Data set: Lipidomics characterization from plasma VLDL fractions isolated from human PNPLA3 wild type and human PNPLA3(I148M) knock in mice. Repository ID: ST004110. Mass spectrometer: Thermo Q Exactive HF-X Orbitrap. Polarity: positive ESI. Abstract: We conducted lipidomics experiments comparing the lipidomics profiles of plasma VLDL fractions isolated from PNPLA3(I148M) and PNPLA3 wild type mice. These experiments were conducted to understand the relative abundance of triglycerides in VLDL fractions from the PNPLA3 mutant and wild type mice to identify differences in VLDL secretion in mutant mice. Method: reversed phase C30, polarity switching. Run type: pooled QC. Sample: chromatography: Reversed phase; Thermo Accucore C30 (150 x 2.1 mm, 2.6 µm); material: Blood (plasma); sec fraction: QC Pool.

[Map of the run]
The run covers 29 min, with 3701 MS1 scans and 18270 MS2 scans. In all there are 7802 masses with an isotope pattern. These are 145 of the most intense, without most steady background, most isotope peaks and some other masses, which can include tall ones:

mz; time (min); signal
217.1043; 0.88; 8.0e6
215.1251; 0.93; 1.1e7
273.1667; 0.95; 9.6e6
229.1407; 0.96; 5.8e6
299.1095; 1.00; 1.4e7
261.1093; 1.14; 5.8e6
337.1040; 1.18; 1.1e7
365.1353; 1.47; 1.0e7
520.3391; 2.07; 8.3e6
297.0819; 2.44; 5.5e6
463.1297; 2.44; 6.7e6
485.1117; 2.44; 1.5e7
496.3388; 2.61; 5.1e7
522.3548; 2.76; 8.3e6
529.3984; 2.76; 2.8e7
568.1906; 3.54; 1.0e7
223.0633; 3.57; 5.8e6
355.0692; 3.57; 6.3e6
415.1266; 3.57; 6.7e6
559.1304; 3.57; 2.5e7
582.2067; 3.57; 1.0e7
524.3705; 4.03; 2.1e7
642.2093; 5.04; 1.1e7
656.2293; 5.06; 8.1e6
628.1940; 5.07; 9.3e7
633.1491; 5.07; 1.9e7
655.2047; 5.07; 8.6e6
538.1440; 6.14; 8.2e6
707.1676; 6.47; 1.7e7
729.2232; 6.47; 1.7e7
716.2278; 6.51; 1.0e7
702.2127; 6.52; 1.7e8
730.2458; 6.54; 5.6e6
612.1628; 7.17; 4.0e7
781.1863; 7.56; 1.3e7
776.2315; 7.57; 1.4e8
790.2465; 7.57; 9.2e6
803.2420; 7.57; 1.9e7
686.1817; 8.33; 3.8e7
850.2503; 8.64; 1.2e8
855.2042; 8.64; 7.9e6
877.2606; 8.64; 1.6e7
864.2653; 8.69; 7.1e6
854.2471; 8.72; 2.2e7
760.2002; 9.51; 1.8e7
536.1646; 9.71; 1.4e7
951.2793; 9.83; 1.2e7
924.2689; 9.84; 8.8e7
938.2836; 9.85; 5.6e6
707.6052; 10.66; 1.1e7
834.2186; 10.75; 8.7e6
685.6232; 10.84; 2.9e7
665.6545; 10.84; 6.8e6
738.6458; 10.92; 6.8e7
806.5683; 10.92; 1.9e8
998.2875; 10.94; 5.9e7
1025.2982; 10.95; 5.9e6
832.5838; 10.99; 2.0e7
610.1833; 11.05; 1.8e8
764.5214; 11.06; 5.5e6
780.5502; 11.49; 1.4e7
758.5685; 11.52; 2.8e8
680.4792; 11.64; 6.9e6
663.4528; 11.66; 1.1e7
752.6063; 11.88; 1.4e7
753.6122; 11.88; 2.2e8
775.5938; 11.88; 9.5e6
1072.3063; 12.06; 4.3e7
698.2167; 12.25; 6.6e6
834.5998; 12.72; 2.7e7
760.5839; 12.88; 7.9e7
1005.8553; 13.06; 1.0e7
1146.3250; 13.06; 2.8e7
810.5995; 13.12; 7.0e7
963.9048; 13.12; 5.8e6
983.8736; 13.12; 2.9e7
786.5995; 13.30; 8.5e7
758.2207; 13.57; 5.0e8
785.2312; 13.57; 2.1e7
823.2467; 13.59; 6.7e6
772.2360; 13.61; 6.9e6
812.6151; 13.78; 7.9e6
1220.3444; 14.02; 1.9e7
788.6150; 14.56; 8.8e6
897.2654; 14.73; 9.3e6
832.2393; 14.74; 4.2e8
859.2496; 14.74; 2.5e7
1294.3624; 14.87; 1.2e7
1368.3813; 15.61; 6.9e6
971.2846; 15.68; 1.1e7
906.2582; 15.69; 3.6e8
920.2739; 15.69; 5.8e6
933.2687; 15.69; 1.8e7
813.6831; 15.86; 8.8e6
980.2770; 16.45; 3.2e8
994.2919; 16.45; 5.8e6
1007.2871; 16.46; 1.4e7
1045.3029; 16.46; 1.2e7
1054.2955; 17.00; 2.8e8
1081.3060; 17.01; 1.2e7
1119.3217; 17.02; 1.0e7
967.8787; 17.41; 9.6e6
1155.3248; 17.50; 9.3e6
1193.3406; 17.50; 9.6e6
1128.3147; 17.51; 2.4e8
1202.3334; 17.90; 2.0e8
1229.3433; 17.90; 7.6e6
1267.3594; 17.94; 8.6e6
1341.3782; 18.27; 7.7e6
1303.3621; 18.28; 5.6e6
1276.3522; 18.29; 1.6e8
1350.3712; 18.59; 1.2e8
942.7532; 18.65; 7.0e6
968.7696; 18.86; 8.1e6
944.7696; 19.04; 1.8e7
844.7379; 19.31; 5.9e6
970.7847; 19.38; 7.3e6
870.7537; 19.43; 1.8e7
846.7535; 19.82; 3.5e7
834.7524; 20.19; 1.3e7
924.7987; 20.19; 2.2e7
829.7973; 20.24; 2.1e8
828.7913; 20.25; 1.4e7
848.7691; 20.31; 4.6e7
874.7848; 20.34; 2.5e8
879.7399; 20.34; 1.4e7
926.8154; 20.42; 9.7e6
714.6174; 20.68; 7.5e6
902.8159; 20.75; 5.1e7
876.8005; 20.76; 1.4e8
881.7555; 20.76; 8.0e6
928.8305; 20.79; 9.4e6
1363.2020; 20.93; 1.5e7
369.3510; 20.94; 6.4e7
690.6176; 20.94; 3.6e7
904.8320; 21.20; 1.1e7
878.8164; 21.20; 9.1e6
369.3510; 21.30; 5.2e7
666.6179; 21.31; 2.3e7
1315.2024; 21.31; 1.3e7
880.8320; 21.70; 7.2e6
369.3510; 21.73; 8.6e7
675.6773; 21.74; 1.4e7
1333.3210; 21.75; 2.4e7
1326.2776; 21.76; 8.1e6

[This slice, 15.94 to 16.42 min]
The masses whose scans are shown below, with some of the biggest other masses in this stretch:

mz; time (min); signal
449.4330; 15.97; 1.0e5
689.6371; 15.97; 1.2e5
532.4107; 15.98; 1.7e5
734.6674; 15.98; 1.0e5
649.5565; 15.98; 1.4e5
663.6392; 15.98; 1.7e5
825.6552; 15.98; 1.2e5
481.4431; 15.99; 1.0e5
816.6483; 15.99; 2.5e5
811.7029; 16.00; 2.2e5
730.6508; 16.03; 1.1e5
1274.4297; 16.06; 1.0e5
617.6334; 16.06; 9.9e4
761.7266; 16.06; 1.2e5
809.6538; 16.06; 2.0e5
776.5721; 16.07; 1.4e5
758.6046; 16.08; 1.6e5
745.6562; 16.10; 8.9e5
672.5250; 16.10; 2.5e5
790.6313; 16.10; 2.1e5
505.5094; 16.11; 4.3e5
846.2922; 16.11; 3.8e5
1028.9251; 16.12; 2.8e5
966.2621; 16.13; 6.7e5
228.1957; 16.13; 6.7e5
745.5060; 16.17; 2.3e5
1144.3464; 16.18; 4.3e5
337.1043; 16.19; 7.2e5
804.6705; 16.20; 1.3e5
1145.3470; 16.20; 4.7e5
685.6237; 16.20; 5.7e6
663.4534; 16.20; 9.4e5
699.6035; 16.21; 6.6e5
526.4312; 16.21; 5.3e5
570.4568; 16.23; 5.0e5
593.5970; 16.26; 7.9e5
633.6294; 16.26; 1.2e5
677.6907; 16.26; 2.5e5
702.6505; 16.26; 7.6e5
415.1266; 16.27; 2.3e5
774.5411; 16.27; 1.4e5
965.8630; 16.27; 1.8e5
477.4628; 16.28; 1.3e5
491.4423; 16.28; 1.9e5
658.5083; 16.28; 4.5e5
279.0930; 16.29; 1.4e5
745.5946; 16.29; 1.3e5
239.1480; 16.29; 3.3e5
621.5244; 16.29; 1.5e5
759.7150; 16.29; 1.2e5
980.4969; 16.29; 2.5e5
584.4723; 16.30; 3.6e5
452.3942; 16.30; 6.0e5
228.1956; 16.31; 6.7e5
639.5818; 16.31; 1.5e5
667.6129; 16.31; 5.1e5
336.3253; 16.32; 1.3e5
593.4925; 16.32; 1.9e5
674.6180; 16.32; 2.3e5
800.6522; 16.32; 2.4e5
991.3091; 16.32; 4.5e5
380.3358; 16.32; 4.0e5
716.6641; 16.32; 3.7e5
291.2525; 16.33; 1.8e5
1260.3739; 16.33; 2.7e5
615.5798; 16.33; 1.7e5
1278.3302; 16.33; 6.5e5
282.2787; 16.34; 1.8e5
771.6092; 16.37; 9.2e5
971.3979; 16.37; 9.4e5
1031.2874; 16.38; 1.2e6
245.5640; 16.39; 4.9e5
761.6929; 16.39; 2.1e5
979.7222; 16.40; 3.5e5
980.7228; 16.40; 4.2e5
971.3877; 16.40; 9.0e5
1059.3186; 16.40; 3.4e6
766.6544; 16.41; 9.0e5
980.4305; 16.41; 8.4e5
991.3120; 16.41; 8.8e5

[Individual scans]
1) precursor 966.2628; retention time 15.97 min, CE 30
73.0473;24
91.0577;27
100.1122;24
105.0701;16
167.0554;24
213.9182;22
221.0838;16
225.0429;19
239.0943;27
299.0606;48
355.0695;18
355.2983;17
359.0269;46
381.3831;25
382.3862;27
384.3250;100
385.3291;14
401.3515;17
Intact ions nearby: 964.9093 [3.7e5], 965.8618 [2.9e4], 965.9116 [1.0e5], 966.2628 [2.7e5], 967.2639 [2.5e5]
Reads as siloxane background ion. Estimated probability 0.95.

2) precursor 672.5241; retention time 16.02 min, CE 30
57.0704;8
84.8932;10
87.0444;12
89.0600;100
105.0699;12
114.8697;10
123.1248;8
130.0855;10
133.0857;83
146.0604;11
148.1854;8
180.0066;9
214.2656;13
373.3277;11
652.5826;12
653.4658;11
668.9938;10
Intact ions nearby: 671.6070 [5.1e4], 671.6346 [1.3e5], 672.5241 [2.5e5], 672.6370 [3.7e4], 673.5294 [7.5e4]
[M+NH4]+ of C34H70O11; a weak lead is CCCCCCCCCCCCCCOCCOCCOCCOCCOCCOCCOCCOCCOCCOCCO or something close to it. Estimated probability 0.62. Class: Organooxygen compounds. This scan alone may not settle the call.
Peaks: 133.0857 = C6H13O3+ | 105.0699 = C8H9+ | 89.0600 = C4H9O2+ | 87.0444 = C4H7O2+ | 57.0704 = C4H9+

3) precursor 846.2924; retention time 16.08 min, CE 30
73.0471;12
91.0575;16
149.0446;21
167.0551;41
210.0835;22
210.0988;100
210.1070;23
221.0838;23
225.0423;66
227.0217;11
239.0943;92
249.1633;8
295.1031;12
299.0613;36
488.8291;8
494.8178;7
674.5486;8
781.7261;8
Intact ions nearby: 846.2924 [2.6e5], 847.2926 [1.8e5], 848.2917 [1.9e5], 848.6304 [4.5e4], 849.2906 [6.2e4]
Reads as siloxane background ion. Estimated probability 0.95.

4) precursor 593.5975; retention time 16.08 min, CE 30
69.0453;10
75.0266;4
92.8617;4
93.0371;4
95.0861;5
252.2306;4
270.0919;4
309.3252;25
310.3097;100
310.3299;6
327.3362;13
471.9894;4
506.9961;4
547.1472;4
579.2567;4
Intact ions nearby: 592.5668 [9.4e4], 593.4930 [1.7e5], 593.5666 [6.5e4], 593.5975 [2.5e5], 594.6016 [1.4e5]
Tentative composition C38H77N2O2+. The call may need more than this one scan. The spectrum may be mixed.

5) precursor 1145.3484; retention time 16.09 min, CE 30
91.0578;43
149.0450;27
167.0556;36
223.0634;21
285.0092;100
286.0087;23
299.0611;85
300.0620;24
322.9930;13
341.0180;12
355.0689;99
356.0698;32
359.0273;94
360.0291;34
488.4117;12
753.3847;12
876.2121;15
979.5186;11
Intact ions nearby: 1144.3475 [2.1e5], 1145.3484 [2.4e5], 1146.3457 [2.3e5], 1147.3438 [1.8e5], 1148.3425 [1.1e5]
Reads as siloxane background ion. Estimated probability 0.95.

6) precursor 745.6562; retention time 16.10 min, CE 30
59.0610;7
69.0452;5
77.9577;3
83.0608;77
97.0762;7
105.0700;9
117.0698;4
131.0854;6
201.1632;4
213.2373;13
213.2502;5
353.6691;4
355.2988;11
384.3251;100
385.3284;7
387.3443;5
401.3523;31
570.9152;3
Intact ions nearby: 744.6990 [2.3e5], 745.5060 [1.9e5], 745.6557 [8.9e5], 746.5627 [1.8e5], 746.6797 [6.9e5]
Low-mass fragments fit 131.0854 C10H11+, 105.0700 C8H9+, 97.0762 C5H9N2+, 83.0608 C4H7N2+, 69.0452 C3H5N2+.

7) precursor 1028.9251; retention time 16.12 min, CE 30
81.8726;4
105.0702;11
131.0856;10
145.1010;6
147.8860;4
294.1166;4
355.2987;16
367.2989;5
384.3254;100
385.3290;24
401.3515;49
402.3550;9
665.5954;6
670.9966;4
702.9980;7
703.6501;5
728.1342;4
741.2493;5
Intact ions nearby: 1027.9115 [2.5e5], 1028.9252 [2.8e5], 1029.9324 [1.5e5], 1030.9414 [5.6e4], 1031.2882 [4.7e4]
Low-mass fragments fit 145.1010 C11H13+, 131.0856 C10H11+, 105.0702 C8H9+.

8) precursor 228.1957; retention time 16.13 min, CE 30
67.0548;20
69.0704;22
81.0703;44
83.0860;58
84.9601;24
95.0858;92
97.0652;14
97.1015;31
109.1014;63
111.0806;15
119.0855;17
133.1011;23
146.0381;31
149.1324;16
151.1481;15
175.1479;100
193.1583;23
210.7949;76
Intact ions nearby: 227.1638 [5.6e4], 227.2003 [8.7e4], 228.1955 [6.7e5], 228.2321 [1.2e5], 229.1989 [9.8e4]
The ion is C13H26NO2+. Estimated probability 1.00.
Peaks: 193.1583 = C13H21O+ (loss of H2O + NH3) | 175.1479 = C13H19+ (loss of 2 H2O + NH3) | 151.1481 = C11H19+ (loss of C2H7NO2) | 149.1324 = C11H17+ | 133.1011 = C10H13+ | 119.0855 = C9H11+ | 111.0806 = C7H11O+ | 109.1014 = C8H13+ | 97.1015 = C7H13+ | 97.0652 = C6H9O+ | 95.0858 = C7H11+ | 83.0860 = C6H11+ | 81.0703 = C6H9+ | 69.0704 = C5H9+ | 67.0548 = C5H7+

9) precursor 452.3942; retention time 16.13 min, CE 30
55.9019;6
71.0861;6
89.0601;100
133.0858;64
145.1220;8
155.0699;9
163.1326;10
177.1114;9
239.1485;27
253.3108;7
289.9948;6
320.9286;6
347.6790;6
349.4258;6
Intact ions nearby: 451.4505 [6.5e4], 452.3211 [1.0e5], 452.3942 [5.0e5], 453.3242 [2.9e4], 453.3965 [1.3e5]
[M+NH4]+ of C24H50O6; a weak lead is CCCCCCCCCCCCCCOCCOCCOCCOCCOCCO or something close to it. Estimated probability 0.52. Class: Organooxygen compounds.
Ranked candidates for C24H50O6 [M+NH4]+: 42% CCCCCCCCCCCCCCOCCOCCOCCOCCOCCO | 58% none of these
Peaks: 239.1485 = C10H23O6+ | 163.1326 = C8H19O3+ | 155.0699 = C8H11O3+ | 145.1220 = C8H17O2+ | 71.0861 = C5H11+

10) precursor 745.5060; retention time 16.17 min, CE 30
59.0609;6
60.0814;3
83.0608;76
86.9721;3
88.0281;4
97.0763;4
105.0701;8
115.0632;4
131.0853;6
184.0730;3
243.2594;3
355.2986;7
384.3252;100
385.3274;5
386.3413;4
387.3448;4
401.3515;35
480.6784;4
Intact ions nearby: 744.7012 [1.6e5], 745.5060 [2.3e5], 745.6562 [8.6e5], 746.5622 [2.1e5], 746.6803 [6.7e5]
Low-mass fragments fit 131.0853 C10H11+, 105.0701 C8H9+, 83.0608 C4H7N2+, 59.0609 C2H7N2+. The spectrum may be mixed.

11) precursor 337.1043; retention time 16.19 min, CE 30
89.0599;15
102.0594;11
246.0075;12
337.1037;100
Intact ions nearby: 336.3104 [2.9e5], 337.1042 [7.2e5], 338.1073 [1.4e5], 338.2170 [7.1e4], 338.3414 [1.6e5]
Tentative composition C18H18NaO5+. Another ion of the same compound would help confirm this.

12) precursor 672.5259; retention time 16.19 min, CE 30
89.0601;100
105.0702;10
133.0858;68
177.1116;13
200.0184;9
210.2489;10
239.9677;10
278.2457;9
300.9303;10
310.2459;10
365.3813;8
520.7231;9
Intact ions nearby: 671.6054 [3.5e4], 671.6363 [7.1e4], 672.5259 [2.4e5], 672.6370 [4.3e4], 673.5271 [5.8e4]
[M+NH4]+ of C34H70O11; a weak lead is CCCCCCCCCCCCCCOCCOCCOCCOCCOCCOCCOCCOCCOCCOCCO or something close to it. Estimated probability 0.52. Class: Organooxygen compounds.
Ranked candidates for C34H70O11 [M+NH4]+: 38% CCCCCCCCCCCCCCOCCOCCOCCOCCOCCOCCOCCOCCOCCOCCO | 62% none of these
Peaks: 177.1116 = C8H17O4+ | 133.0858 = C6H13O3+ | 105.0702 = C8H9+ | 89.0601 = C4H9O2+

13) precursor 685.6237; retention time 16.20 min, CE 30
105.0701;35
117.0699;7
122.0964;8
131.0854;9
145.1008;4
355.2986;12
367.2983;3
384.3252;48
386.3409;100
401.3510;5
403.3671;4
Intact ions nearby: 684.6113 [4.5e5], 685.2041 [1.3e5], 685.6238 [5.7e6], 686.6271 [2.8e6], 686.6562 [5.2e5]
Tentative composition C44H81N2O3+.

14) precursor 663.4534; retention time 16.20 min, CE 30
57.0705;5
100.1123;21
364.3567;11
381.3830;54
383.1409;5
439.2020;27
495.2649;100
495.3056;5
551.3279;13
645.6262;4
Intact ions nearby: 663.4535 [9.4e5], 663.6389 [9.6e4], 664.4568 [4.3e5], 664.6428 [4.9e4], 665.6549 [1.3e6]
Likely formula C42H63O4P ([M+H]+, ion C42H64O4P+).

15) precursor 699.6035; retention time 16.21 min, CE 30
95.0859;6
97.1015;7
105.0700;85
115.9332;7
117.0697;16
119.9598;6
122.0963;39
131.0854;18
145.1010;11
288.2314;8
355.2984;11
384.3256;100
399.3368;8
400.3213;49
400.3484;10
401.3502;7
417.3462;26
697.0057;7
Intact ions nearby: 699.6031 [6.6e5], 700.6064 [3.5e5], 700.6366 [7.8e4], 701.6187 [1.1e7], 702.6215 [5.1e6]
Tentative composition C44H79N2O4+. Estimated probability 0.64.
Ranked candidates for C44H78N2O4 [M+H]+: 15% CCCCCCC(O)CC=CCCCCCCCC(=O)NCc1cccc(CNC(=O)CCCCCCCCCCC(O)CCCCCC)c1 (in silico) | 85% none of these
Peaks: 400.3213 = C26H42NO2+ | 399.3368 = C26H43N2O+ | 384.3256 = C26H42NO+ | 145.1010 = C11H13+ | 131.0854 = C10H11+ | 122.0963 = C8H12N+ | 117.0697 = C9H9+ | 105.0700 = C8H9+ | 97.1015 = C7H13+ | 95.0859 = C7H11+

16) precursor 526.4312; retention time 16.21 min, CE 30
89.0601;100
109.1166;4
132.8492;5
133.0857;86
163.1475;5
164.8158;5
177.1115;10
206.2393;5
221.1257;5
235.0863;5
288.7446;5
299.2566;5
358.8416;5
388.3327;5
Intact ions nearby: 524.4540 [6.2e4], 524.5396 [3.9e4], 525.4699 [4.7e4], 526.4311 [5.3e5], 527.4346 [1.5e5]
Likely formula C27H56O8 ([M+NH4]+, ion C27H60NO8+). Estimated probability 0.93. Class: Organooxygen compounds.
Ranked candidates for C27H56O8 [M+NH4]+: 19% CCCCCCCCCCCCCOCCOCCOCCOCCOCCOCCOCCO | 10% CCCCCCCCCCCC(C)OCCOCCOCCOCCOCCOCCOCCO (in silico) | 71% none of these
Peaks: 163.1475 = C12H19+

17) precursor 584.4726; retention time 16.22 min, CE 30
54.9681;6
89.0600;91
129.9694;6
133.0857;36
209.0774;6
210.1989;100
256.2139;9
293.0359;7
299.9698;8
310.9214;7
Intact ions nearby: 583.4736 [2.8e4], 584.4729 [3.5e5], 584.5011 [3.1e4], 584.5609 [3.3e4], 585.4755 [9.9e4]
Tentative composition C30H66NO9+. Estimated probability 0.66.
Ranked candidates for C30H62O9 [M+NH4]+: 43% CCCCCCCCCCCCCCOCCOCCOCCOCCOCCOCCOCCOCCO | 57% none of these
Peaks: 133.0857 = C6H13O3+ | 89.0600 = C4H9O2+

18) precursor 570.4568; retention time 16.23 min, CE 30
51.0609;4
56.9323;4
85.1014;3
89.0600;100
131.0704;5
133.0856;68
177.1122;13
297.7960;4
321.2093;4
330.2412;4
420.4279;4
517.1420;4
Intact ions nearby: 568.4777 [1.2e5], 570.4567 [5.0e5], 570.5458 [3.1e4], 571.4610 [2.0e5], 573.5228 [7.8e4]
Likely formula C29H60O9 ([M+NH4]+, ion C29H64NO9+). Estimated probability 0.93. Class: Organooxygen compounds.
Ranked candidates for C29H60O9 [M+NH4]+: 26% CCCCCCCCCCCC(C)OCCOCCOCCOCCOCCOCCOCCOCCO | 14% CCCCCCCCCCCCCOCCOCCOCCOCCOCCOCCOCCOCCO | 4% CCCCCCCCCCC(CC)OCCOCCOCCOCCOCCOCCOCCOCCO (in silico) | 3% CCCCCCC(CCCCCC)OCCOCCOCCOCCOCCOCCOCCOCCO (in silico) | 53% none of these
Peaks: 177.1122 = C8H17O4+ | 133.0856 = C6H13O3+ | 131.0704 = C6H11O3+ | 89.0600 = C4H9O2+

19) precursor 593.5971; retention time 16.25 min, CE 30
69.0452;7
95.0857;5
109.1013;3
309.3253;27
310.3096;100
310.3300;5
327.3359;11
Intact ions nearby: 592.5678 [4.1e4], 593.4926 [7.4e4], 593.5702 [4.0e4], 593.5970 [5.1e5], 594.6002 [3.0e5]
The ion is C38H77N2O2+.

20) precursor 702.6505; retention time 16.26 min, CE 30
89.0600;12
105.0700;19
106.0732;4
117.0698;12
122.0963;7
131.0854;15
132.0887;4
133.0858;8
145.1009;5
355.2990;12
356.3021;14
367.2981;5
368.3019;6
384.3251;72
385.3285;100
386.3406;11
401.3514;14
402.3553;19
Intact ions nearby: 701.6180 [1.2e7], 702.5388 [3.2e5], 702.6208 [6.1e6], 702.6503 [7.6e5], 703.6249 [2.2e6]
Low-mass fragments fit 145.1009 C11H13+, 133.0858 C6H13O3+, 131.0854 C10H11+, 122.0963 C8H12N+, 117.0698 C9H9+, 105.0700 C8H9+, 89.0600 C4H9O2+. The spectrum may be mixed.

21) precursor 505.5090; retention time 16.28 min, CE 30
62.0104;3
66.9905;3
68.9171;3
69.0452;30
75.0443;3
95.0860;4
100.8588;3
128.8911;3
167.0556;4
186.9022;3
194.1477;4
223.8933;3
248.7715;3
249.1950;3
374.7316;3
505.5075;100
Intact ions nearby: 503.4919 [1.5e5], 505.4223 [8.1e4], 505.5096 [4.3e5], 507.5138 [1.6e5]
Low-mass fragments fit 95.0860 C7H11+, 75.0443 C3H7O2+, 69.0452 C3H5N2+. Formula candidates: C33H65N2O+, score 0.08.

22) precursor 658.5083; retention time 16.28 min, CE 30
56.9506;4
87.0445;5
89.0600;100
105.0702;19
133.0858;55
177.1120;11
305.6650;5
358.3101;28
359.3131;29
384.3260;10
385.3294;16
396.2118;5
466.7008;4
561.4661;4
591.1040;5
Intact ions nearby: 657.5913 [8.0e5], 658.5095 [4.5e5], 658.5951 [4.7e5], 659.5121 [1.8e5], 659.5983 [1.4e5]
Tentative composition C33H72NO11+. Estimated probability 0.74. The spectrum may be mixed.
Peaks: 358.3101 = C24H40NO+ | 177.1120 = C8H17O4+ | 133.0858 = C6H13O3+ | 105.0702 = C8H9+ | 89.0600 = C4H9O2+ | 87.0445 = C4H7O2+

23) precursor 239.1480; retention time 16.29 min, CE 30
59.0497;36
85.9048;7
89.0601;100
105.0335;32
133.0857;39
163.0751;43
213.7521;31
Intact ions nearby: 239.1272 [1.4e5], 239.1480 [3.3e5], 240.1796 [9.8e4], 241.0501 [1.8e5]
[M+H]+ of C10H22O6; a weak lead is pentaethylene glycol, OCCOCCOCCOCCOCCO or something close to it. Estimated probability 0.61.
Ranked candidates for C10H22O6 [M+H]+: 26% pentaethylene glycol, OCCOCCOCCOCCOCCO | 74% none of these
Peaks: 133.0857 = C6H13O3+ | 105.0335 = C7H5O+ | 89.0601 = C4H9O2+ | 59.0497 = C3H7O+

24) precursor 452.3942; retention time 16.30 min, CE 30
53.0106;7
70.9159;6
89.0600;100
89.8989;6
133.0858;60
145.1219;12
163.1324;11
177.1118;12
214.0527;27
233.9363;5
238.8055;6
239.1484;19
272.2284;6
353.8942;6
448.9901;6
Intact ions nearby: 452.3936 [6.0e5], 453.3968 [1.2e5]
[M+NH4]+ of C24H50O6; a weak lead is CCCCCCCCCCCCCCOCCOCCOCCOCCOCCO or something close to it. Estimated probability 0.51. Class: Organooxygen compounds.
Ranked candidates for C24H50O6 [M+NH4]+: 32% CCCCCCCCCCCCCCOCCOCCOCCOCCOCCO | 68% none of these
Peaks: 239.1484 = C10H23O6+ | 163.1324 = C8H19O3+ | 145.1219 = C8H17O2+

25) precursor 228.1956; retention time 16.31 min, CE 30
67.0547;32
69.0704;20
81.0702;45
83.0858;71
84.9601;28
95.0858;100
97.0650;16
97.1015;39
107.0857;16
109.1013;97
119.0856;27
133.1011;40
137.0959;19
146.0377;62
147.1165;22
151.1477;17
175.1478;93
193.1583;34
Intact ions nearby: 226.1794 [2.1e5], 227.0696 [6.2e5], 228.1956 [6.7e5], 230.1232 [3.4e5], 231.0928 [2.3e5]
The ion is C13H26NO2+. Estimated probability 1.00. Class: Fatty Acyls.
Peaks: 193.1583 = C13H21O+ (loss of H2O + NH3) | 175.1478 = C13H19+ (loss of 2 H2O + NH3) | 151.1477 = C11H19+ (loss of C2H7NO2) | 147.1165 = C11H15+ | 133.1011 = C10H13+ | 119.0856 = C9H11+ | 109.1013 = C8H13+ | 107.0857 = C8H11+ | 97.1015 = C7H13+ | 97.0650 = C6H9O+ | 95.0858 = C7H11+ | 83.0858 = C6H11+ | 81.0702 = C6H9+ | 69.0704 = C5H9+ | 67.0547 = C5H7+

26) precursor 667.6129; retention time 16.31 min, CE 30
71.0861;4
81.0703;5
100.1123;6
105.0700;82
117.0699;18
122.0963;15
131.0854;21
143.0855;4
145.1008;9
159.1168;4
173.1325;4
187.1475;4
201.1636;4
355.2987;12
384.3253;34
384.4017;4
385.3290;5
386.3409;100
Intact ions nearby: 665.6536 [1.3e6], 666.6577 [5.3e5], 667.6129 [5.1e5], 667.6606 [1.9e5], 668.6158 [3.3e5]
Low-mass fragments fit 145.1008 C11H13+, 131.0854 C10H11+, 122.0963 C8H12N+, 117.0699 C9H9+, 105.0700 C8H9+, 100.1123 C6H14N+, 81.0703 C6H9+.

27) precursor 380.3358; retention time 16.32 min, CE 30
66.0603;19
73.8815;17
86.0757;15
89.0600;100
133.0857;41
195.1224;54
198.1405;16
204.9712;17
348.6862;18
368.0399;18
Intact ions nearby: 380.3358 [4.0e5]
Low-mass fragments fit 133.0857 C6H13O3+, 89.0600 C4H9O2+. Commonly read as 133.0857 (polyethylene glycol unit), 89.0600 (polyethylene glycol unit), though other structures fit.

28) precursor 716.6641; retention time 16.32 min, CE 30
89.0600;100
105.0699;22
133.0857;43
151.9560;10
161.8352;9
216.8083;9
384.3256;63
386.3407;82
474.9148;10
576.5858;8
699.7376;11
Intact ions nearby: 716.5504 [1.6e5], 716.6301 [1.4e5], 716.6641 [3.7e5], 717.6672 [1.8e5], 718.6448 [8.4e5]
Low-mass fragments fit 133.0857 C6H13O3+, 105.0699 C8H9+, 89.0600 C4H9O2+. Commonly read as 133.0857 (polyethylene glycol unit), 89.0600 (polyethylene glycol unit), though other structures fit.

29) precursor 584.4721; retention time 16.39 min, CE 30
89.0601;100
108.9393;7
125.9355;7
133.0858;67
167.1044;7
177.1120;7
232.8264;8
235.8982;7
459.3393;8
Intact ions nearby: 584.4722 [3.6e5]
[M+NH4]+ of C30H62O9; a weak lead is CCCCCCCCCCCCCCOCCOCCOCCOCCOCCOCCOCCOCCO or something close to it. Estimated probability 0.52. Class: Organooxygen compounds.
Ranked candidates for C30H62O9 [M+NH4]+: 35% CCCCCCCCCCCCCCOCCOCCOCCOCCOCCOCCOCCOCCO | 65% none of these
Peaks: 177.1120 = C8H17O4+ | 133.0858 = C6H13O3+ | 89.0601 = C4H9O2+

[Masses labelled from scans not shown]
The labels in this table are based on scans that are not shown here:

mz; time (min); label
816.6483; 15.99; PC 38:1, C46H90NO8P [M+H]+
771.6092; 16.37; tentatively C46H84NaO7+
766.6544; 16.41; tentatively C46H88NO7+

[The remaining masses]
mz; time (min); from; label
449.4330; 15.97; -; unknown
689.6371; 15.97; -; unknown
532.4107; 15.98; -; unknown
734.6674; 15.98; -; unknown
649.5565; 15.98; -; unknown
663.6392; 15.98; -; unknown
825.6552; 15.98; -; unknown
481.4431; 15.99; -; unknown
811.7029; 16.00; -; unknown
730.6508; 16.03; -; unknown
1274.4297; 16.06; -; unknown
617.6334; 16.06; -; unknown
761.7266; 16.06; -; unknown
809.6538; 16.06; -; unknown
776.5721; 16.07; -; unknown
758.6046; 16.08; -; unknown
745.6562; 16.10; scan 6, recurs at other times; unknown (perhaps background, or a peak's tail)
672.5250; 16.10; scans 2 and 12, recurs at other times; tentatively CCCCCCCCCCCCCCOCCOCCOCCOCCOCCOCCOCCOCCOCCOCCO or an isomer, C34H70O11 [M+NH4]+, usually a lab contaminant (perhaps background, or a peak's tail)
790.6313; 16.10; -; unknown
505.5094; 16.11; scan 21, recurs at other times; unknown (perhaps background, or a peak's tail)
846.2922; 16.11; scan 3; probably a siloxane background ion
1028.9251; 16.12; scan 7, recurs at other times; unknown (perhaps background, or a peak's tail)
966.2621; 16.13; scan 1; probably a siloxane background ion
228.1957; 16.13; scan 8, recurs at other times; C13H26NO2+ (perhaps background, or a peak's tail)
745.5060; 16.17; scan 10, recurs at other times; unknown (perhaps background, or a peak's tail)
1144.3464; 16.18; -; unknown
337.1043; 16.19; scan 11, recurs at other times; tentatively C18H18NaO5+ (perhaps background, or a peak's tail)
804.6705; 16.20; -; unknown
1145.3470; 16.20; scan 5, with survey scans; probably an isotope peak of 1144.3464
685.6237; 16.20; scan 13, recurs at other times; tentatively C44H81N2O3+ (perhaps background, or a peak's tail)
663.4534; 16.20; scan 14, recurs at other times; probably C42H63O4P [M+H]+ (perhaps background, or a peak's tail)
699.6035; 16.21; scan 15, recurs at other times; tentatively C44H79N2O4+ (perhaps background, or a peak's tail)
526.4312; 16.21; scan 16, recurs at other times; probably C27H56O8 [M+NH4]+ (perhaps background, or a peak's tail)
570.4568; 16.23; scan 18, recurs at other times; probably C29H60O9 [M+NH4]+ (perhaps background, or a peak's tail)
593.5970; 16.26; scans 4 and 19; tentatively C38H77N2O2+ (the spectrum may be mixed)
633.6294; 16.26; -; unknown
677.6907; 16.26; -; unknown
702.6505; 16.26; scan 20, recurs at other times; unknown (perhaps background, or a peak's tail)
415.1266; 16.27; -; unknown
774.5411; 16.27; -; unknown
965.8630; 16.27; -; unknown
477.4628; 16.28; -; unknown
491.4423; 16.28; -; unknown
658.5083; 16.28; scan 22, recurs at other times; tentatively C33H72NO11+ (the spectrum may be mixed) (perhaps background, or a peak's tail)
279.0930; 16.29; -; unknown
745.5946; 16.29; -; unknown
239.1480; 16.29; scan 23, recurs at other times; tentatively pentaethylene glycol or an isomer, C10H22O6 [M+H]+, usually a lab contaminant (perhaps background, or a peak's tail)
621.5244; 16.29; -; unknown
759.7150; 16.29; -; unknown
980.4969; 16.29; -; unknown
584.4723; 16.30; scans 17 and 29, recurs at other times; tentatively CCCCCCCCCCCCCCOCCOCCOCCOCCOCCOCCOCCOCCO or an isomer, C30H62O9 [M+NH4]+, usually a lab contaminant (perhaps background, or a peak's tail)
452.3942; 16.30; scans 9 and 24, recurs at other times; tentatively CCCCCCCCCCCCCCOCCOCCOCCOCCOCCO or an isomer, C24H50O6 [M+NH4]+, usually a lab contaminant (perhaps background, or a peak's tail)
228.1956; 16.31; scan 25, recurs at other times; C13H26NO2+ (perhaps background, or a peak's tail)
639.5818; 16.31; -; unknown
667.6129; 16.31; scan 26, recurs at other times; unknown (perhaps background, or a peak's tail)
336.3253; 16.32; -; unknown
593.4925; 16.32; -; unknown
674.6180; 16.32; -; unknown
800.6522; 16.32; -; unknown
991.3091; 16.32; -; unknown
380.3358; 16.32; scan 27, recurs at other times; unknown (perhaps background, or a peak's tail)
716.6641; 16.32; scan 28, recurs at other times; unknown (perhaps background, or a peak's tail)
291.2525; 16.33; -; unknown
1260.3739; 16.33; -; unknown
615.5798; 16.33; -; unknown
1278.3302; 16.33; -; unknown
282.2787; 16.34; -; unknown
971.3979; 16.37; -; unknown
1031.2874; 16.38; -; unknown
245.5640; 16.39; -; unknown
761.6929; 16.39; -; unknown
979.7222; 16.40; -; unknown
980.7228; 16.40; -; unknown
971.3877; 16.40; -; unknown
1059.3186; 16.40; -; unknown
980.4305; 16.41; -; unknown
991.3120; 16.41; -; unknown